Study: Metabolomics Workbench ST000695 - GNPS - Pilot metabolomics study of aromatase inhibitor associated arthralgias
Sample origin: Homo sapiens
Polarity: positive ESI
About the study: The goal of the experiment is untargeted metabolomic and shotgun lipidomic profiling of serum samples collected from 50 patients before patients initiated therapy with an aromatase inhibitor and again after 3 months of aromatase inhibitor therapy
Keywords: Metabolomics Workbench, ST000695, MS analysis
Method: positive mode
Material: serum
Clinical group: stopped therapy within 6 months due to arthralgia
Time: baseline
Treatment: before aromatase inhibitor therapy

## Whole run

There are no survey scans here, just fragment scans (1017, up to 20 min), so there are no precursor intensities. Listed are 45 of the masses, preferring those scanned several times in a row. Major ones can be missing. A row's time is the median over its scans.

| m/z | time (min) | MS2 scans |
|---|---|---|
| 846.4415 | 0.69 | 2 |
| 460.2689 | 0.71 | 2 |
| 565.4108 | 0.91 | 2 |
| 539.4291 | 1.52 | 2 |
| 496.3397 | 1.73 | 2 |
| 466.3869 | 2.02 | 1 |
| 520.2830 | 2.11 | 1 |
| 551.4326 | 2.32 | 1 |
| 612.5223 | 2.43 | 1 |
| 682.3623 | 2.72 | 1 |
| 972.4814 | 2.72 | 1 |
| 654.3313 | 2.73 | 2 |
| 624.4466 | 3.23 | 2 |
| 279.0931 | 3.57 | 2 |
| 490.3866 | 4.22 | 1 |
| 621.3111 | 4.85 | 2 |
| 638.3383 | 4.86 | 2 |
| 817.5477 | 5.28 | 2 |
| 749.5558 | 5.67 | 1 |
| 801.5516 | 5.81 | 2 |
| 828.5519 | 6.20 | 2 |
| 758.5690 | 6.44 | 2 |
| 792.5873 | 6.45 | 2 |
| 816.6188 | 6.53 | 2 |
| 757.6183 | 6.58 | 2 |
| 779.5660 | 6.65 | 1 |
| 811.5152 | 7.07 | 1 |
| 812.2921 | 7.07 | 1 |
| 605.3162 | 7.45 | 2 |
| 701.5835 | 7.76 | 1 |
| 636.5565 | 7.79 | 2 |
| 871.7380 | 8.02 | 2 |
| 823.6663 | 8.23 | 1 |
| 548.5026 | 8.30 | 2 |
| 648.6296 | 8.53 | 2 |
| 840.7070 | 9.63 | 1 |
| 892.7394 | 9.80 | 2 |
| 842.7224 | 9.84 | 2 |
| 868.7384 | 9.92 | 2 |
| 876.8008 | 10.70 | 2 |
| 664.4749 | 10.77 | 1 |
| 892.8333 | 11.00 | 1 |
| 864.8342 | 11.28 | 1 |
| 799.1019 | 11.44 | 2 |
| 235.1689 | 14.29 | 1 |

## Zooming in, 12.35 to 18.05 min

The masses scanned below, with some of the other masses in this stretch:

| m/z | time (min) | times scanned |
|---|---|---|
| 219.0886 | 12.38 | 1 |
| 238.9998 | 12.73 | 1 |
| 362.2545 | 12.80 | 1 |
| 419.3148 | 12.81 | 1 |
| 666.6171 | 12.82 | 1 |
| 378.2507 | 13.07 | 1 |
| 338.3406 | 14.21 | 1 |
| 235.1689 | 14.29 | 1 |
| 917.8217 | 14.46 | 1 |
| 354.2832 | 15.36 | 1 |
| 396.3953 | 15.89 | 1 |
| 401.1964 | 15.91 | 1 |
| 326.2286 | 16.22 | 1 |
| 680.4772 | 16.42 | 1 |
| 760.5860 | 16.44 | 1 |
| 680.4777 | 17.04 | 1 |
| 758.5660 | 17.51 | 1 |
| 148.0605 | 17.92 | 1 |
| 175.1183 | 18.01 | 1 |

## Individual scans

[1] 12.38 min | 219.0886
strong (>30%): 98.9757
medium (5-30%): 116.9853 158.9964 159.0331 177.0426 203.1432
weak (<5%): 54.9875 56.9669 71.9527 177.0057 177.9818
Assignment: Reads as metal adduct ion. Estimated probability 0.71.

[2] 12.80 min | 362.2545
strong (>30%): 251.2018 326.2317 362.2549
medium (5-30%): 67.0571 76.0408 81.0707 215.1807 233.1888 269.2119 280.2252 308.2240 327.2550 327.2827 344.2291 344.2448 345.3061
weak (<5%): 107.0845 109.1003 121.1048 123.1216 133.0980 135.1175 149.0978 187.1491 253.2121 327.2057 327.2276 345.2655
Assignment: Ion C18H36NO6+, likely [M+H]+ of C18H35NO6; structure open. Estimated probability 0.97. Class: Carboxylic acids and derivatives.
Annotated peaks:
362.2549 C18H36NO6+ (precursor)
344.2448 C18H34NO5+ (loss of H2O)
326.2317 C18H32NO4+ (loss of 2 H2O)
269.2119 C16H29O3+ (loss of C2H7NO3)
251.2018 C16H27O2+
233.1888 C16H25O+
215.1807 C16H23+
187.1491 C14H19+
135.1175 C10H15+
81.0707 C6H9+
Possible structures for C18H35NO6 [M+H]+ (probability):
0.19 O=C(O)CNC(=O)CCCCCCCC(O)C(O)CCCCCCO (in silico)
0.81 other

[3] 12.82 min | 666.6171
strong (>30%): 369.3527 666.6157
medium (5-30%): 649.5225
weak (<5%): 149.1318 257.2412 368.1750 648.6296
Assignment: Fragments are those of a cholesteryl ester. Mass fits CE 18:2, C45H76O2, as [M+NH4]+.
Annotated peaks:
666.6157 C45H80NO2+ (precursor)
369.3527 C27H45+

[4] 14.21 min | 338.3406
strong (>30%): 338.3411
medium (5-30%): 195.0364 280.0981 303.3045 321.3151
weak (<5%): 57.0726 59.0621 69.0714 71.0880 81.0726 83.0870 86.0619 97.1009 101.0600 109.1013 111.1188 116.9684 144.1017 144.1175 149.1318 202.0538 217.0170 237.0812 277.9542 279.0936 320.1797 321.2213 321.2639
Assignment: Ion formula C22H44NO+; adduct and structure open.

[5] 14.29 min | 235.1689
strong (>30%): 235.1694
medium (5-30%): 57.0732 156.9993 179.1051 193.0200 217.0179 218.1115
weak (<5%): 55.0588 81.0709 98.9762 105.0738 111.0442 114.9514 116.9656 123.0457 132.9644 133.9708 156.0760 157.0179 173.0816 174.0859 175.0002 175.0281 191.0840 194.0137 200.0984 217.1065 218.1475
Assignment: Best ion formula, uncertain: C15H23O2+. The call may need more than this one scan.

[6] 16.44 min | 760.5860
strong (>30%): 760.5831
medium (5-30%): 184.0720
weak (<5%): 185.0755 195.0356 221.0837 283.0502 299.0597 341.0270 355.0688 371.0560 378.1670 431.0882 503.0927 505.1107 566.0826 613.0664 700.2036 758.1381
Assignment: Fragments are those of a phosphatidylcholine. Mass fits PC 34:1, C42H82NO8P, as [M+H]+.
Annotated peaks:
760.5831 C42H83NO8P+ (precursor)
378.1670 C16H29NO7P+

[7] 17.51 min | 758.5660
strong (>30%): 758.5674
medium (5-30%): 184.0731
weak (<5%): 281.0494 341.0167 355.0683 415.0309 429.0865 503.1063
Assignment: [M+H]+ of PC 34:2, C42H80NO8P (rule-based lipid annotation).
Annotated peaks:
758.5674 C42H81NO8P+ (precursor)
184.0731 C5H15NO4P+

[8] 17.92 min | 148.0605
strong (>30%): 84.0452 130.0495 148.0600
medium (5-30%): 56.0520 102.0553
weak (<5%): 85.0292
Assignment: [M+H]+ of C5H9NO4: glutamic acid, NC(CCC(=O)O)C(=O)O. Estimated probability 0.93. Class: Carboxylic acids and derivatives.
Annotated peaks:
148.0600 C5H10NO4+ (precursor)
130.0495 C5H8NO3+ (loss of H2O)
102.0553 C4H8NO2+ (loss of CH2O2)
84.0452 C4H6NO+ (loss of CH2O2 + H2O)
Possible structures for C5H9NO4 [M+H]+ (probability):
0.93 glutamic acid, NC(CCC(=O)O)C(=O)O
0.07 other

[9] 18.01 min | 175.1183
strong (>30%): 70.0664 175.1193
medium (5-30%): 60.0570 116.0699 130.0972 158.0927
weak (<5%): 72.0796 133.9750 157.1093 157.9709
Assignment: Neutral formula C6H14N4O2 ([M+H]+); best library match Arginine, SMILES NC(N)=NCCCC(N)C(=O)O. (Organic acids and derivatives / Carboxylic acids and derivatives).
Annotated peaks:
175.1193 C6H15N4O2+ (precursor)
158.0927 C6H12N3O2+ (loss of NH3)
130.0972 C5H12N3O+ (loss of CH3NO)
116.0699 C5H10NO2+ from *CCCC(N)C(=O)O

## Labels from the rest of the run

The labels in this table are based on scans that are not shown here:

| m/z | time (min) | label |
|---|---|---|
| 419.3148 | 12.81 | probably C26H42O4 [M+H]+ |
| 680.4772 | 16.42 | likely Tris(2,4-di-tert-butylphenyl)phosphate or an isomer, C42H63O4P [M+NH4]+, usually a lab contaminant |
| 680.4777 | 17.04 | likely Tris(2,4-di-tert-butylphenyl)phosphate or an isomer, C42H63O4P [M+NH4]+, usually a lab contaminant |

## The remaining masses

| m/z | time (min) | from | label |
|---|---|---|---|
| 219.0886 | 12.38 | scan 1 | probably a metal adduct ion |
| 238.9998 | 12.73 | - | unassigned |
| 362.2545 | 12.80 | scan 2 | probably C18H35NO6 [M+H]+ |
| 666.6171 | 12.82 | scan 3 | CE 18:2, C45H76O2 [M+NH4]+ |
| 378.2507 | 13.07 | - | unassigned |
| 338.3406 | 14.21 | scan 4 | probably C22H44NO+ |
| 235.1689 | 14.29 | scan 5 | tentatively C15H23O2+ |
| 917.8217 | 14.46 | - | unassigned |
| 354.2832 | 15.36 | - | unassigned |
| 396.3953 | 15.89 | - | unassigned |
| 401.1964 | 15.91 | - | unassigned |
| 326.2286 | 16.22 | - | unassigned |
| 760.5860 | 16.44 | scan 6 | PC 34:1, C42H82NO8P [M+H]+ |
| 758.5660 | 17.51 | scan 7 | PC 34:2, C42H80NO8P [M+H]+ |
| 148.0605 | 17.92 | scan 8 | glutamic acid, C5H9NO4 [M+H]+ |
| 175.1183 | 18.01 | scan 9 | putatively Arginine, C6H14N4O2 [M+H]+ |